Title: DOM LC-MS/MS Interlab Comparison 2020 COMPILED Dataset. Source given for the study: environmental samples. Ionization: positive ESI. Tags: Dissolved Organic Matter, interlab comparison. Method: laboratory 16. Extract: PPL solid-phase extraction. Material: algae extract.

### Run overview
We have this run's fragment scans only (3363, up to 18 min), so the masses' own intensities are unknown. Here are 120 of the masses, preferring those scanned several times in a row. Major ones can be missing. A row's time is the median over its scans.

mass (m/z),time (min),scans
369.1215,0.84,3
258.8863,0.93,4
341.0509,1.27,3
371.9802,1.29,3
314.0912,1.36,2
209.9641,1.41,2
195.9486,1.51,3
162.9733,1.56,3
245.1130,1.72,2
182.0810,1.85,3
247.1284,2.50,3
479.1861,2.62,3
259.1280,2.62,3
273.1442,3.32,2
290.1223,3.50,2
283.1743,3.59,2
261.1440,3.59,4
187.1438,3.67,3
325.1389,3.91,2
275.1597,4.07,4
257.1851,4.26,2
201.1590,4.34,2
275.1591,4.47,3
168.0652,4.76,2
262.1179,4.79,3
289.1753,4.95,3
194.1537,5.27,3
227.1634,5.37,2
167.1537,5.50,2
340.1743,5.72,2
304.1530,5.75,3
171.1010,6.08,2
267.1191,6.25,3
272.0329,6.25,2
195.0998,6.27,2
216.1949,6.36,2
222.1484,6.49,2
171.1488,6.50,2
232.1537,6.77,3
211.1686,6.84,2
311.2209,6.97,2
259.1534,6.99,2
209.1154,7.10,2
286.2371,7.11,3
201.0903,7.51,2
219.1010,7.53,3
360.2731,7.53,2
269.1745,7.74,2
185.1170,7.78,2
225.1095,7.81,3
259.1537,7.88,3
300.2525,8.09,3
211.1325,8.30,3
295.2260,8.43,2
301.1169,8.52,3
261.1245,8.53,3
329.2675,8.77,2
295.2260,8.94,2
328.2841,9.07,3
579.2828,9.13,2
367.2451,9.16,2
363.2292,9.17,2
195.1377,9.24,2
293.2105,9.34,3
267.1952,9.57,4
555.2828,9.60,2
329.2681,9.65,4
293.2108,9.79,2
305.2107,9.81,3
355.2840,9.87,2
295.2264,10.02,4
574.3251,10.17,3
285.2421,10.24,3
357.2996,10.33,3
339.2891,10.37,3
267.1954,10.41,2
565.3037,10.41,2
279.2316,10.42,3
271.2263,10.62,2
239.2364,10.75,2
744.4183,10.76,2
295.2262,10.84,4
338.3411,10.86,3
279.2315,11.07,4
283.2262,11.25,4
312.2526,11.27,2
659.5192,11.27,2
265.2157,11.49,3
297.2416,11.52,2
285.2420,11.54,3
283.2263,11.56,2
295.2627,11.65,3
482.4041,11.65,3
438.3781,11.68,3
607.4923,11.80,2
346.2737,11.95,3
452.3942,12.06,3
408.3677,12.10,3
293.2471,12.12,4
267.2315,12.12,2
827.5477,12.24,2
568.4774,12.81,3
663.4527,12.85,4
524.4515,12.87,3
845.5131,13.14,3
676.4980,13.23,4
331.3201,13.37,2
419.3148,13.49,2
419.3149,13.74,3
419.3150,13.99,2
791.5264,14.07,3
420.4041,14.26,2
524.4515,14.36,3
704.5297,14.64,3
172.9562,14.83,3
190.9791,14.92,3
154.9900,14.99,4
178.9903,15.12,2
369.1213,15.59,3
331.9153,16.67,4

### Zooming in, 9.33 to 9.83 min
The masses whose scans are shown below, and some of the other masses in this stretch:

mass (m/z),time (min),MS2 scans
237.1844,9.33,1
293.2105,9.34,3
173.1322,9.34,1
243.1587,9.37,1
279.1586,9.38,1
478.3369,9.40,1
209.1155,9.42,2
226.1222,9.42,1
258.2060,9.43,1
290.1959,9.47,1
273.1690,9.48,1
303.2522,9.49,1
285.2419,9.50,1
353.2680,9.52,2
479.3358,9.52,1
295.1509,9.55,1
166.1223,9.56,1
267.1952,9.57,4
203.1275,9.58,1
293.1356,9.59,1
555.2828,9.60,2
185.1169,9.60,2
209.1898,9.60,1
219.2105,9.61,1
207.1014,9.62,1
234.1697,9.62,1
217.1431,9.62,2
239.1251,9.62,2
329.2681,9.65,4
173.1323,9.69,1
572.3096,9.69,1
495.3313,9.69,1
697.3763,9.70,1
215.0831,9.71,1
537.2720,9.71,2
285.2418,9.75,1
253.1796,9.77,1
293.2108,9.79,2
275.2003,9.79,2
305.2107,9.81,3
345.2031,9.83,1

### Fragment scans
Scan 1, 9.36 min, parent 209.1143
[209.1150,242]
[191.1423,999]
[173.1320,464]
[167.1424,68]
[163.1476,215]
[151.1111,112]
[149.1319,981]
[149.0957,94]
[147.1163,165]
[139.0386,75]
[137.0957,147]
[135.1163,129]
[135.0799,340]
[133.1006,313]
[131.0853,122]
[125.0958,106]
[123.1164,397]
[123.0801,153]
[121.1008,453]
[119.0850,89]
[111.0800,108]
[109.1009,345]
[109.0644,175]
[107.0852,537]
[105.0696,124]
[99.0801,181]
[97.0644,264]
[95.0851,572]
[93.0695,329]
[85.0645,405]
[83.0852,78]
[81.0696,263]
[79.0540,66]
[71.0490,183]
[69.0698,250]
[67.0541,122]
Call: Ion formula probably C10H18NaO3+.
Annotated peaks:
  67.0541 C5H7+
  69.0698 C5H9+
  71.0490 C4H7O+
  79.0540 C6H7+
  81.0696 C6H9+
  83.0852 C6H11+
  85.0645 C5H9O+
  93.0695 C7H9+
  95.0851 C7H11+
  97.0644 C6H9O+
  99.0801 C6H11O+
  105.0696 C8H9+
  107.0852 C8H11+
  109.0644 C7H9O+
  109.1009 C8H13+
  111.0800 C7H11O+ (C3H7NaO2 lost)
  119.0850 C9H11+
  121.1008 C9H13+
  123.0801 C8H11O+
  123.1164 C9H15+ (CH3NaO3 lost)
  125.0958 C8H13O+ (C2H5NaO2 lost)
  131.0853 C10H11+
  133.1006 C10H13+
  135.0799 C9H11O+
  135.1163 C10H15+
  137.0957 C9H13O+
  149.0957 C10H13O+
  151.1111 C10H15O+
  209.1150 C10H18NaO3+ precursor

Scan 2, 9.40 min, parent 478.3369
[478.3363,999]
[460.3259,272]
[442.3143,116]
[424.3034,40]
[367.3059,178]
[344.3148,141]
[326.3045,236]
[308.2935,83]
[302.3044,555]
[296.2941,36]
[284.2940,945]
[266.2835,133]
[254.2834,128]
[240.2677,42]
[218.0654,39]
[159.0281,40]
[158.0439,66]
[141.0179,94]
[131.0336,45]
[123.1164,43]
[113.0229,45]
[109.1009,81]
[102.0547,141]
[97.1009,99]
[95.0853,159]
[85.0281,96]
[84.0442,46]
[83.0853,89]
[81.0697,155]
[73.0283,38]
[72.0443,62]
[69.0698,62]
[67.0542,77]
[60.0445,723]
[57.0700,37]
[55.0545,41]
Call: Ion formula C24H48NO8+; adduct and structure open.
Annotated peaks:
  55.0545 C4H7+
  60.0445 C2H6NO+
  67.0542 C5H7+
  69.0698 C5H9+
  72.0443 C3H6NO+
  81.0697 C6H9+
  83.0853 C6H11+
  84.0442 C4H6NO+
  85.0281 C4H5O2+
  95.0853 C7H11+
  97.1009 C7H13+
  102.0547 C4H8NO2+
  109.1009 C8H13+
  113.0229 C5H5O3+
  123.1164 C9H15+
  131.0336 C5H7O4+
  141.0179 C6H5O4+
  158.0439 C6H8NO4+
  159.0281 C6H7O5+
  218.0654 C8H12NO6+
  240.2677 C16H34N+
  254.2834 C17H36N+
  266.2835 C18H36N+
  284.2940 C18H38NO+
  302.3044 C18H40NO2+
  308.2935 C20H38NO+
  326.3045 C20H40NO2+
  344.3148 C20H42NO3+
  424.3034 C24H42NO5+ (3 H2O lost)
  442.3143 C24H44NO6+ (2 H2O lost)
  460.3259 C24H46NO7+ (H2O lost)
  478.3363 C24H48NO8+ precursor

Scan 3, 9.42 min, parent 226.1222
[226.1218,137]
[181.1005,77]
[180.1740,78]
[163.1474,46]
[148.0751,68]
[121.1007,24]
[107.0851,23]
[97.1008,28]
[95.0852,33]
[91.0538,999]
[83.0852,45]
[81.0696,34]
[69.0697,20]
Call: Ion formula C15H16NO+; adduct and structure open.
Annotated peaks:
  83.0852 C6H11+
  91.0538 C7H7+
  148.0751 C9H10NO+ (C6H6 lost)
  181.1005 C14H13+ (CH3NO lost)
  226.1218 C15H16NO+ precursor

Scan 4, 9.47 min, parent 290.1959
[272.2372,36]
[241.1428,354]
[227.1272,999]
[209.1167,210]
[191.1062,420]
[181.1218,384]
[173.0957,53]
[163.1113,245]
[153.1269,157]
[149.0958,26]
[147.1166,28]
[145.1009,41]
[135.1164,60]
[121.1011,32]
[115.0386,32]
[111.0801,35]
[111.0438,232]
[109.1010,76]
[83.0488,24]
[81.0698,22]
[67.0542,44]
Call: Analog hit: 4-Oxododecanedioic acid | O=C(O)CCCCCCCC(=O)CCC(=O)O | [M+NH4]+ | delta +28.0313 | +C2H4. Formula C14H24O5, [M+NH4]+. The formula is firmer than the structure.
Annotated peaks:
  83.0488 C5H7O+
  109.1010 C8H13+
  111.0438 C6H7O2+
  111.0801 C7H11O+
  121.1011 C9H13+
  135.1164 C10H15+
  145.1009 C11H13+
  147.1166 C11H15+
  149.0958 C10H13O+
  153.1269 C10H17O+
  163.1113 C11H15O+
  173.0957 C12H13O+
  181.1218 C11H17O2+
  191.1062 C12H15O2+
  209.1167 C12H17O3+
  227.1272 C12H19O4+

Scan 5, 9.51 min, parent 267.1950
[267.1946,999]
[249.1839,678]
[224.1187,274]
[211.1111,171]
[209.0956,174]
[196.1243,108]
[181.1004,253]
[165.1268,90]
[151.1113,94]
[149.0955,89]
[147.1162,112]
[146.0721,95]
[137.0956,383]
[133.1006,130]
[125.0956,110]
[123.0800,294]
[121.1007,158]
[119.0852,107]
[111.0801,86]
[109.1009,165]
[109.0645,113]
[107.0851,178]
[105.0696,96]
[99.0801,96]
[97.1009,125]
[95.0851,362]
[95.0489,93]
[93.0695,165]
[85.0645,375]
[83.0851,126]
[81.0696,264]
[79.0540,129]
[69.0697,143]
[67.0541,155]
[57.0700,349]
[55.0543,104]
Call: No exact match. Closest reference: FA 18:3;O ([M+H]+ 295.2268), shifted by -28.0313 (-C2H4). Likely C16H26O3, observed as [M+H]+. The formula is firmer than the structure.
Annotated peaks:
  55.0543 C4H7+
  57.0700 C4H9+
  67.0541 C5H7+
  69.0697 C5H9+
  79.0540 C6H7+
  81.0696 C6H9+
  83.0851 C6H11+
  85.0645 C5H9O+
  93.0695 C7H9+
  95.0489 C6H7O+
  95.0851 C7H11+
  97.1009 C7H13+
  99.0801 C6H11O+
  105.0696 C8H9+
  107.0851 C8H11+
  109.0645 C7H9O+
  109.1009 C8H13+
  119.0852 C9H11+
  121.1007 C9H13+
  123.0800 C8H11O+
  125.0956 C8H13O+
  133.1006 C10H13+
  137.0956 C9H13O+
  147.1162 C11H15+
  151.1113 C10H15O+
  165.1268 C11H17O+
  249.1839 C16H25O2+ (H2O lost)
  267.1946 C16H27O3+ precursor

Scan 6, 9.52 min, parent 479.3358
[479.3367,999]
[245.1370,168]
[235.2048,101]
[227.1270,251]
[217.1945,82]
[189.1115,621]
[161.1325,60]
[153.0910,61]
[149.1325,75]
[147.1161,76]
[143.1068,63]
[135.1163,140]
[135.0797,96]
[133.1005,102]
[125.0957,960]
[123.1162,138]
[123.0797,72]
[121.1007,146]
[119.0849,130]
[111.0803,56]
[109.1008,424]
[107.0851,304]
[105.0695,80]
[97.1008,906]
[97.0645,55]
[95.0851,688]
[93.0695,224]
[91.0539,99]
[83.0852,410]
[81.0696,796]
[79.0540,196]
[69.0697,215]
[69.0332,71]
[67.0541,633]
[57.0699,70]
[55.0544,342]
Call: Ion formula C28H47O6+; adduct and structure open.
Annotated peaks:
  55.0544 C4H7+
  57.0699 C4H9+
  67.0541 C5H7+
  69.0332 C4H5O+
  69.0697 C5H9+
  79.0540 C6H7+
  81.0696 C6H9+
  83.0852 C6H11+
  91.0539 C7H7+
  93.0695 C7H9+
  95.0851 C7H11+
  97.0645 C6H9O+
  97.1008 C7H13+
  105.0695 C8H9+
  107.0851 C8H11+
  109.1008 C8H13+
  111.0803 C7H11O+
  119.0849 C9H11+
  121.1007 C9H13+
  123.0797 C8H11O+
  123.1162 C9H15+
  125.0957 C8H13O+
  133.1005 C10H13+
  135.0797 C9H11O+
  135.1163 C10H15+
  143.1068 C8H15O2+
  147.1161 C11H15+
  149.1325 C11H17+
  153.0910 C9H13O2+
  161.1325 C12H17+
  189.1115 C9H17O4+
  217.1945 C16H25+
  227.1270 C12H19O4+
  235.2048 C16H27O+
  245.1370 C12H21O5+
  479.3367 C28H47O6+ precursor

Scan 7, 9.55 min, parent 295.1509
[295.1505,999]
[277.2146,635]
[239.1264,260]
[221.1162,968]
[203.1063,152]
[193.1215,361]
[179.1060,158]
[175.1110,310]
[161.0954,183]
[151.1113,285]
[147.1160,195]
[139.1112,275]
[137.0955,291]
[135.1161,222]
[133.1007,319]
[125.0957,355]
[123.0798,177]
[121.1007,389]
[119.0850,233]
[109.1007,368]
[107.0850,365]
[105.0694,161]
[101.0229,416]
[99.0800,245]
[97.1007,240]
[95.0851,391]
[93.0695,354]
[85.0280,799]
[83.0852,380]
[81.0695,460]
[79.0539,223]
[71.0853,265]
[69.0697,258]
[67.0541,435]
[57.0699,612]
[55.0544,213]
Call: Ion formula probably C14H24NaO5+. This ion alone may not settle the call.
Annotated peaks:
  55.0544 C4H7+
  57.0699 C4H9+
  67.0541 C5H7+
  69.0697 C5H9+
  71.0853 C5H11+
  79.0539 C6H7+
  81.0695 C6H9+
  83.0852 C6H11+
  85.0280 C4H5O2+
  93.0695 C7H9+
  95.0851 C7H11+
  97.1007 C7H13+
  99.0800 C6H11O+
  101.0229 C4H5O3+
  105.0694 C8H9+
  107.0850 C8H11+
  109.1007 C8H13+
  119.0850 C9H11+
  121.1007 C9H13+
  123.0798 C8H11O+
  125.0957 C8H13O+
  133.1007 C10H13+
  135.1161 C10H15+
  137.0955 C9H13O+
  139.1112 C9H15O+
  147.1160 C11H15+
  151.1113 C10H15O+
  161.0954 C11H13O+
  175.1110 C12H15O+
  179.1060 C11H15O2+
  193.1215 C12H17O2+
  203.1063 C13H15O2+
  221.1162 C13H17O3+
  239.1264 C13H19O4+
  295.1505 C14H24NaO5+ precursor

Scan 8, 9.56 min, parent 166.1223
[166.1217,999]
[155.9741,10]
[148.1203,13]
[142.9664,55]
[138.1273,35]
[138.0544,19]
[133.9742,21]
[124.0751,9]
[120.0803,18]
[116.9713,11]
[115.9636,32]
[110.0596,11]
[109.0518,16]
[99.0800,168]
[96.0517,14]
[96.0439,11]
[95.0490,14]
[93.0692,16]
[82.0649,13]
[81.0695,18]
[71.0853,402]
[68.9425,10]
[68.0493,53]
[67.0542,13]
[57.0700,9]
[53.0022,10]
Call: Ion formula C10H16NO+; adduct and structure open.
Annotated peaks:
  68.0493 C4H6N+ (C6H10O lost)
  71.0853 C5H11+ (C5H5NO lost)
  81.0695 C6H9+ (C4H7NO lost)
  93.0692 C7H9+ (C3H7NO lost)
  99.0800 C6H11O+ (C4H5N lost)
  120.0803 C8H10N+ (C2H6O lost)
  138.1273 C9H16N+ (CO lost)
  166.1217 C10H16NO+ precursor

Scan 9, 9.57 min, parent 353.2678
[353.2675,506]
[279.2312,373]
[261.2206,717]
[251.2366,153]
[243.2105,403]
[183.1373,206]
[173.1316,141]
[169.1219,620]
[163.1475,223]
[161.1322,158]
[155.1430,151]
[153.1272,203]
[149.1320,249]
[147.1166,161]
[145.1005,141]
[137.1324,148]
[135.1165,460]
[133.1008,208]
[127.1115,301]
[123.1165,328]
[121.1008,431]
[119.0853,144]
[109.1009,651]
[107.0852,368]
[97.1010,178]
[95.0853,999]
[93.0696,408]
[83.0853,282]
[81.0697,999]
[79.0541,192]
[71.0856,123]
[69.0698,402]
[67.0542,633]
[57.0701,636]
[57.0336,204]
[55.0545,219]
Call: Ion formula C21H37O4+; adduct and structure open.
Annotated peaks:
  55.0545 C4H7+
  57.0336 C3H5O+
  57.0701 C4H9+
  67.0542 C5H7+
  69.0698 C5H9+
  71.0856 C5H11+
  79.0541 C6H7+
  81.0697 C6H9+
  83.0853 C6H11+
  93.0696 C7H9+
  95.0853 C7H11+
  97.1010 C7H13+
  107.0852 C8H11+
  109.1009 C8H13+
  119.0853 C9H11+
  121.1008 C9H13+
  123.1165 C9H15+
  127.1115 C8H15O+
  133.1008 C10H13+
  135.1165 C10H15+
  137.1324 C10H17+
  145.1005 C11H13+
  147.1166 C11H15+
  149.1320 C11H17+
  153.1272 C10H17O+
  155.1430 C10H19O+
  161.1322 C12H17+
  163.1475 C12H19+
  169.1219 C10H17O2+
  173.1316 C13H17+
  183.1373 C11H19O2+
  243.2105 C18H27+
  251.2366 C17H31O+
  261.2206 C18H29O+ (C3H8O3 lost)
  279.2312 C18H31O2+ (C3H6O2 lost)
  353.2675 C21H37O4+ precursor

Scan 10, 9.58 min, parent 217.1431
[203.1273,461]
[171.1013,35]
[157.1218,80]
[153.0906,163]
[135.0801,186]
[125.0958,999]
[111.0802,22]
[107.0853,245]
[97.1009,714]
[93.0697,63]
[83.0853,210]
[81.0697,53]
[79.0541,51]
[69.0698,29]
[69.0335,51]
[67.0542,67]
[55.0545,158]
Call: Likely Dimethyl azelate, COC(=O)CCCCCCCC(=O)OC (C11H20O4, [M+H]+). Class: Fatty Acyls.
Candidates for C11H20O4 [M+H]+, with the chance of each:
  Dimethyl azelate, COC(=O)CCCCCCCC(=O)OC (0.71)
  10-Methoxy-10-oxodecanoic acid, COC(=O)CCCCCCCCC(=O)O (0.04)
  other (0.25)
Annotated peaks:
  55.0545 C4H7+
  67.0542 C5H7+
  69.0335 C4H5O+
  79.0541 C6H7+
  81.0697 C6H9+
  83.0853 C6H11+
  93.0697 C7H9+
  97.1009 C7H13+
  107.0853 C8H11+
  125.0958 C8H13O+ (C3H8O3 lost)
  135.0801 C9H11O+
  153.0906 C9H13O2+
  157.1218 C9H17O2+ (*CCCCCCCC(=O)OC)
  203.1273 C10H19O4+ (CH2 lost)

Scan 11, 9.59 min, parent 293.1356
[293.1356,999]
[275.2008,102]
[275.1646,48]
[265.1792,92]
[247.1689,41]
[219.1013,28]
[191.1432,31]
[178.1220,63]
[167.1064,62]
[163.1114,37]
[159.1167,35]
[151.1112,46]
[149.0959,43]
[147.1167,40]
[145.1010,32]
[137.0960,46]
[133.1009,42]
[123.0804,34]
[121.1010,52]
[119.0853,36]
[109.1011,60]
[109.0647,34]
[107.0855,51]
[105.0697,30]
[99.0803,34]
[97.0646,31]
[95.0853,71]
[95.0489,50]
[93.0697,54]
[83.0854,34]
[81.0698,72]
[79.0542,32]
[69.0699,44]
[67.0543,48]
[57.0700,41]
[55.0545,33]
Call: Likely formula C14H22O5 ([M+Na]+, ion C14H22NaO5+).
Annotated peaks:
  55.0545 C4H7+
  57.0700 C4H9+
  67.0543 C5H7+
  69.0699 C5H9+
  79.0542 C6H7+
  81.0698 C6H9+
  83.0854 C6H11+
  93.0697 C7H9+
  95.0489 C6H7O+
  95.0853 C7H11+
  97.0646 C6H9O+
  99.0803 C6H11O+
  105.0697 C8H9+
  107.0855 C8H11+
  109.0647 C7H9O+
  109.1011 C8H13+
  119.0853 C9H11+
  121.1010 C9H13+
  123.0804 C8H11O+
  133.1009 C10H13+
  137.0960 C9H13O+
  145.1010 C11H13+
  147.1167 C11H15+
  149.0959 C10H13O+
  151.1112 C10H15O+
  159.1167 C12H15+
  163.1114 C11H15O+
  167.1064 C10H15O2+
  191.1432 C13H19O+
  219.1013 C13H15O3+
  293.1356 C14H22NaO5+ precursor

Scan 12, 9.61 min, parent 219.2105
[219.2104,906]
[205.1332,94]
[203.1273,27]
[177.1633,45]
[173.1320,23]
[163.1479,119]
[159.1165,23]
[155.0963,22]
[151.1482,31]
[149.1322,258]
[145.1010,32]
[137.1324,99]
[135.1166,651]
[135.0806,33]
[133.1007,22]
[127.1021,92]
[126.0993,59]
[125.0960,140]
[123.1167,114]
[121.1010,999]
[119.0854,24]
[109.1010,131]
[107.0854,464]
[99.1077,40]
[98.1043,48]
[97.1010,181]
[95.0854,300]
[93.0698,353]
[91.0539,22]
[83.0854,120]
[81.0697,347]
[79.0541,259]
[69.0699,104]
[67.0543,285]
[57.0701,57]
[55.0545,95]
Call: Ion formula C16H27+; adduct and structure open. Possibly formed in the source.
Annotated peaks:
  55.0545 C4H7+
  57.0701 C4H9+
  67.0543 C5H7+
  69.0699 C5H9+
  79.0541 C6H7+
  81.0697 C6H9+
  83.0854 C6H11+
  93.0698 C7H9+
  95.0854 C7H11+
  97.1010 C7H13+
  107.0854 C8H11+
  109.1010 C8H13+
  121.1010 C9H13+ (C7H14 lost)
  123.1167 C9H15+ (C7H12 lost)
  135.1166 C10H15+ (C6H12 lost)
  137.1324 C10H17+ (C6H10 lost)
  149.1322 C11H17+ (C5H10 lost)
  163.1479 C12H19+ (C4H8 lost)
  177.1633 C13H21+ (C3H6 lost)
  219.2104 C16H27+ precursor

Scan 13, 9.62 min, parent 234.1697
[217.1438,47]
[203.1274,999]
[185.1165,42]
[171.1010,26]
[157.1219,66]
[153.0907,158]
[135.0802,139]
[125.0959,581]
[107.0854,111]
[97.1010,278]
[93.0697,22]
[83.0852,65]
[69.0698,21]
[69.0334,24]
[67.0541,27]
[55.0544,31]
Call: Elutes with scan 10, and the two masses fit one molecule, C11H20O4, as [M+H]+ there and [M+NH4]+ here. The ion is then C11H24NO4+.
Annotated peaks:
  83.0852 C6H11+
  97.1010 C7H13+
  107.0854 C8H11+
  125.0959 C8H13O+
  135.0802 C9H11O+
  153.0907 C9H13O2+
  157.1219 C9H17O2+ (C2H7NO2 lost)
  185.1165 C10H17O3+
  203.1274 C10H19O4+ (CH5N lost)
  217.1438 C11H21O4+ (NH3 lost)

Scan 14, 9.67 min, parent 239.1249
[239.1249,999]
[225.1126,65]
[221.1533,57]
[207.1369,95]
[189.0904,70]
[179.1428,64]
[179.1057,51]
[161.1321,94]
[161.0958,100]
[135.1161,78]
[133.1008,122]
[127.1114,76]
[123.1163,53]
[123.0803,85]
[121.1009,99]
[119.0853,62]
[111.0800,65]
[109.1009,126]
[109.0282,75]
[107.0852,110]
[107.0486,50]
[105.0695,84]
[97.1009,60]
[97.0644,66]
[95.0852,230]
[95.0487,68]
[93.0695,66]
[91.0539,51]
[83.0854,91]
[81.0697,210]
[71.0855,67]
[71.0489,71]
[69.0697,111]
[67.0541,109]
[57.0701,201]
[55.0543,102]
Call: Likely formula C11H20O4 ([M+Na]+, ion C11H20NaO4+).
Annotated peaks:
  55.0543 C4H7+
  57.0701 C4H9+
  67.0541 C5H7+
  69.0697 C5H9+
  71.0489 C4H7O+
  71.0855 C5H11+
  81.0697 C6H9+
  83.0854 C6H11+
  91.0539 C7H7+
  93.0695 C7H9+
  95.0487 C6H7O+
  95.0852 C7H11+
  97.0644 C6H9O+
  97.1009 C7H13+
  105.0695 C8H9+
  107.0486 C7H7O+
  107.0852 C8H11+
  109.0282 C6H5O2+
  109.1009 C8H13+
  111.0800 C7H11O+
  119.0853 C9H11+
  121.1009 C9H13+
  123.0803 C8H11O+
  123.1163 C9H15+
  127.1114 C8H15O+
  133.1008 C10H13+
  135.1161 C10H15+
  161.0958 C11H13O+
  179.1057 C11H15O2+
  239.1249 C11H20NaO4+ precursor

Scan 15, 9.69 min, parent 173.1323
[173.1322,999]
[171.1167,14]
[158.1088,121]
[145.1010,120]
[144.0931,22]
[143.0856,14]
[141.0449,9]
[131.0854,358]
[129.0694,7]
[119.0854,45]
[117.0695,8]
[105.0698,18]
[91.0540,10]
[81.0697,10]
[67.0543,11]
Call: Ion formula C13H17+; adduct and structure open.
Annotated peaks:
  105.0698 C8H9+ (C5H8 lost)
  119.0854 C9H11+ (C4H6 lost)
  131.0854 C10H11+ (C3H6 lost)
  143.0856 C11H11+ (C2H6 lost)
  145.1010 C11H13+ (C2H4 lost)
  158.1088 C12H14+•
  173.1322 C13H17+ precursor

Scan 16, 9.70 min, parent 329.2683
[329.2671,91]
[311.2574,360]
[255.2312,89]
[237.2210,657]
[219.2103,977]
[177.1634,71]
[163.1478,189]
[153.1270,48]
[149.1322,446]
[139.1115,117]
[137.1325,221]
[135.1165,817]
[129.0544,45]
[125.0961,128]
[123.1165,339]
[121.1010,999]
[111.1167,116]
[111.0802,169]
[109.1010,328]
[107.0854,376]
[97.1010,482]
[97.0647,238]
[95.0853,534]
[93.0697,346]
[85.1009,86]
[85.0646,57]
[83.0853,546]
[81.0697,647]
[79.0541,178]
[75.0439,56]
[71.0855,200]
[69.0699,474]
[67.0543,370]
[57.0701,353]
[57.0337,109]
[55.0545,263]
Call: Ion formula C19H37O4+; adduct and structure open. Class: Glycerolipids.
Annotated peaks:
  55.0545 C4H7+
  57.0337 C3H5O+
  57.0701 C4H9+
  67.0543 C5H7+
  69.0699 C5H9+
  71.0855 C5H11+
  75.0439 C3H7O2+
  79.0541 C6H7+
  81.0697 C6H9+
  83.0853 C6H11+
  85.0646 C5H9O+
  85.1009 C6H13+
  93.0697 C7H9+
  95.0853 C7H11+
  97.0647 C6H9O+
  97.1010 C7H13+
  107.0854 C8H11+
  109.1010 C8H13+
  111.0802 C7H11O+
  111.1167 C8H15+
  121.1010 C9H13+
  123.1165 C9H15+
  125.0961 C8H13O+
  129.0544 C6H9O3+
  135.1165 C10H15+
  137.1325 C10H17+
  139.1115 C9H15O+
  149.1322 C11H17+
  153.1270 C10H17O+
  163.1478 C12H19+
  177.1634 C13H21+
  219.2103 C16H27+
  237.2210 C16H29O+ (C3H8O3 lost)
  255.2312 C16H31O2+ (C3H6O2 lost)
  311.2574 C19H35O3+ (H2O lost)
  329.2671 C19H37O4+ precursor

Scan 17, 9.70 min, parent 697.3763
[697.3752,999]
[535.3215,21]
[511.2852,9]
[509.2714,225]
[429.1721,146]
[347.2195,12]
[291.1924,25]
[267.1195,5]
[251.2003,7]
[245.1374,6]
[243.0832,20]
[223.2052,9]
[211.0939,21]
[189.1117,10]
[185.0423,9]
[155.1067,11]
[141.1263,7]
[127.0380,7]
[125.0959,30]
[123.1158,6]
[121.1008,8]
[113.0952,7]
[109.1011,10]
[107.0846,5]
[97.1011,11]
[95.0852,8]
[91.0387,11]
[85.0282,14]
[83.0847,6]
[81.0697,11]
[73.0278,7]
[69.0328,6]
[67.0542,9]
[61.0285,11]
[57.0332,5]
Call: Likely formula C34H58O13 ([M+Na]+, ion C34H58NaO13+).
Annotated peaks:
  61.0285 C2H5O2+
  67.0542 C5H7+
  81.0697 C6H9+
  85.0282 C4H5O2+
  91.0387 C3H7O3+
  97.1011 C7H13+
  109.1011 C8H13+
  125.0959 C8H13O+
  155.1067 C9H15O2+
  189.1117 C9H17O4+
  211.0939 C9H16NaO4+
  243.0832 C9H16NaO6+
  291.1924 C16H28NaO3+
  429.1721 C18H30NaO10+
  511.2852 C25H44NaO9+
  535.3215 C28H48NaO8+
  697.3752 C34H58NaO13+ precursor

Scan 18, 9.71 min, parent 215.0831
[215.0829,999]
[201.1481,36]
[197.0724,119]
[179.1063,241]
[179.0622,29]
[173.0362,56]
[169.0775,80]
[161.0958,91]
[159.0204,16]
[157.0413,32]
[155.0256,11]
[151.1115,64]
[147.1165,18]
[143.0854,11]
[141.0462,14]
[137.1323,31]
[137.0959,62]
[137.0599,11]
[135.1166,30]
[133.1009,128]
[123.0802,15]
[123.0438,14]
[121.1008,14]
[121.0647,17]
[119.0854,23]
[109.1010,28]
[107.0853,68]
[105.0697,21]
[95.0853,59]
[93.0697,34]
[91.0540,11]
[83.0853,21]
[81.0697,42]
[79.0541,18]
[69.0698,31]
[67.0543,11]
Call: Likely formula C11H15ClO2 ([M+H]+, ion C11H16ClO2+).
Annotated peaks:
  67.0543 C5H7+
  69.0698 C5H9+
  79.0541 C6H7+
  81.0697 C6H9+
  83.0853 C6H11+
  91.0540 C7H7+
  93.0697 C7H9+
  95.0853 C7H11+
  105.0697 C8H9+
  107.0853 C8H11+
  109.1010 C8H13+
  119.0854 C9H11+ (C2H5ClO2 lost)
  121.0647 C8H9O+ (C3H7ClO lost)
  121.1008 C9H13+ (C2H3ClO2 lost)
  123.0438 C7H7O2+ (C4H9Cl lost)
  123.0802 C8H11O+ (C3H5ClO lost)
  133.1009 C10H13+ (CH3ClO2 lost)
  135.1166 C10H15+ (CHClO2 lost)
  137.0599 C8H9O2+ (C3H7Cl lost)
  137.0959 C9H13O+ (C2H3ClO lost)
  141.0462 C8H10Cl+ (C3H6O2 lost)
  143.0854 C11H11+
  147.1165 C11H15+ (HClO2 lost)
  151.1115 C10H15O+ (CHClO lost)
  155.0256 C8H8ClO+ (C3H8O lost)
  157.0413 C8H10ClO+ (C3H6O lost)
  159.0204 C7H8ClO2+ (C4H8 lost)
  161.0958 C11H13O+
  169.0775 C10H14Cl+ (CH2O2 lost)
  173.0362 C8H10ClO2+ (C3H6 lost)
  179.0622 C11H12Cl+ (2 H2O lost)
  179.1063 C11H15O2+ (HCl lost)
  197.0724 C11H14ClO+ (H2O lost)
  215.0829 C11H16ClO2+ precursor

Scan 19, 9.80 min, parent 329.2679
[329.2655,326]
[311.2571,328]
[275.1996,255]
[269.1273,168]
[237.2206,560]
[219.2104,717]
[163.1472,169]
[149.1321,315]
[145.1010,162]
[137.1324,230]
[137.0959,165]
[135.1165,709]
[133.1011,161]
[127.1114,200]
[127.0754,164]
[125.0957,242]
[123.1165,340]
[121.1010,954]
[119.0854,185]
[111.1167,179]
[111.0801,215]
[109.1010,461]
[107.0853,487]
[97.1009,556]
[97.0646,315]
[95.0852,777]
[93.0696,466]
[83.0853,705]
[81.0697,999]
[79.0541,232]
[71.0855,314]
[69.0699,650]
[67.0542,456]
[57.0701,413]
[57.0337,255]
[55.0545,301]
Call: Likely formula C19H36O4 ([M+H]+, ion C19H37O4+). Class: Glycerolipids.
Annotated peaks:
  55.0545 C4H7+
  57.0337 C3H5O+
  57.0701 C4H9+
  67.0542 C5H7+
  69.0699 C5H9+
  71.0855 C5H11+
  79.0541 C6H7+
  81.0697 C6H9+
  83.0853 C6H11+
  93.0696 C7H9+
  95.0852 C7H11+
  97.0646 C6H9O+
  97.1009 C7H13+
  107.0853 C8H11+
  109.1010 C8H13+
  111.0801 C7H11O+
  111.1167 C8H15+
  119.0854 C9H11+
  121.1010 C9H13+
  123.1165 C9H15+
  125.0957 C8H13O+
  127.0754 C7H11O2+
  127.1114 C8H15O+
  133.1011 C10H13+
  135.1165 C10H15+
  137.0959 C9H13O+
  137.1324 C10H17+
  145.1010 C11H13+
  149.1321 C11H17+
  163.1472 C12H19+
  219.2104 C16H27+
  237.2206 C16H29O+ (C3H8O3 lost)
  311.2571 C19H35O3+ (H2O lost)
  329.2655 C19H37O4+ precursor

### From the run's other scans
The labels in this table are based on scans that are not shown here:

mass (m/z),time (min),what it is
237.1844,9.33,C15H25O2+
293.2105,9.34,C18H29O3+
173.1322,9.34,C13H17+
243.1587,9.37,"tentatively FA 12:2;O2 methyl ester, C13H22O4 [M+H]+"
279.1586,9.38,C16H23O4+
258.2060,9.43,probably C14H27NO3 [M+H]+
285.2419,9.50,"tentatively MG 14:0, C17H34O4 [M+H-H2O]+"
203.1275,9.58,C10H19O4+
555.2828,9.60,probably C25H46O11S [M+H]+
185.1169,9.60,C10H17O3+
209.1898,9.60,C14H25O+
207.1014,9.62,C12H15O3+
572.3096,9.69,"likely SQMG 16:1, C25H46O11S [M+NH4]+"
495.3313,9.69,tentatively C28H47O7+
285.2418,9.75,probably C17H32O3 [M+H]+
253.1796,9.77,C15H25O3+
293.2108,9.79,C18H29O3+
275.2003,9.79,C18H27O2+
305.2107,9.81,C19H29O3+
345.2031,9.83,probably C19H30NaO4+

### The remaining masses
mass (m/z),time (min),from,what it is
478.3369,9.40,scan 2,C24H48NO8+
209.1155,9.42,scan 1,tentatively C10H18NaO3+
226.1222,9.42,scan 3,C15H16NO+
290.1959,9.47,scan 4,probably C14H24O5 [M+NH4]+
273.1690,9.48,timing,probably [M+H]+ of the molecule that gives 290.1959 (C14H24O5)
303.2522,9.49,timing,probably [M+H]+ of the molecule that gives 285.2419 (tentatively MG 14:0)
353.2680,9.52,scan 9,C21H37O4+
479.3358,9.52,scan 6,C28H47O6+
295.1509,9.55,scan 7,tentatively C14H24NaO5+
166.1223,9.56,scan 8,C10H16NO+
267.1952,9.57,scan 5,probably C16H26O3 [M+H]+
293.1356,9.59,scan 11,probably C14H22O5 [M+Na]+
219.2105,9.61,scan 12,C16H27+
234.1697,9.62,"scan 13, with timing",probably [M+NH4]+ of the molecule that gives 217.1431 (likely Dimethyl azelate)
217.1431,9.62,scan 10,"likely Dimethyl azelate, C11H20O4 [M+H]+"
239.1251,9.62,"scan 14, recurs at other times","probably C11H20O4 [M+Na]+ (perhaps background, or a peak's tail)"
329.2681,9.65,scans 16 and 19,probably C19H36O4 [M+H]+
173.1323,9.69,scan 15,C13H17+
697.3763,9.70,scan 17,probably C34H58O13 [M+Na]+
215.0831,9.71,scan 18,probably C11H15ClO2 [M+H]+
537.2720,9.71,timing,probably [M+H-H2O]+ of the molecule that gives 572.3096 (likely SQMG 16:1)

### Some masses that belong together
- At 9.47 min, 2 masses probably come from one molecule, C14H24O5: 290.1959 [M+NH4]+ and 273.1690 [M+H]+.
- At 9.50 min, 2 masses probably come from one molecule, tentatively MG 14:0 (C17H34O4): 285.2419 [M+H-H2O]+ and 303.2522 [M+H]+.
- At 9.62 min, 2 masses probably come from one molecule, likely Dimethyl azelate (C11H20O4): 217.1431 [M+H]+ and 234.1697 [M+NH4]+.
- At 9.69 min, 2 masses probably come from one molecule, likely SQMG 16:1 (C25H46O11S): 572.3096 [M+NH4]+ and 537.2720 [M+H-H2O]+.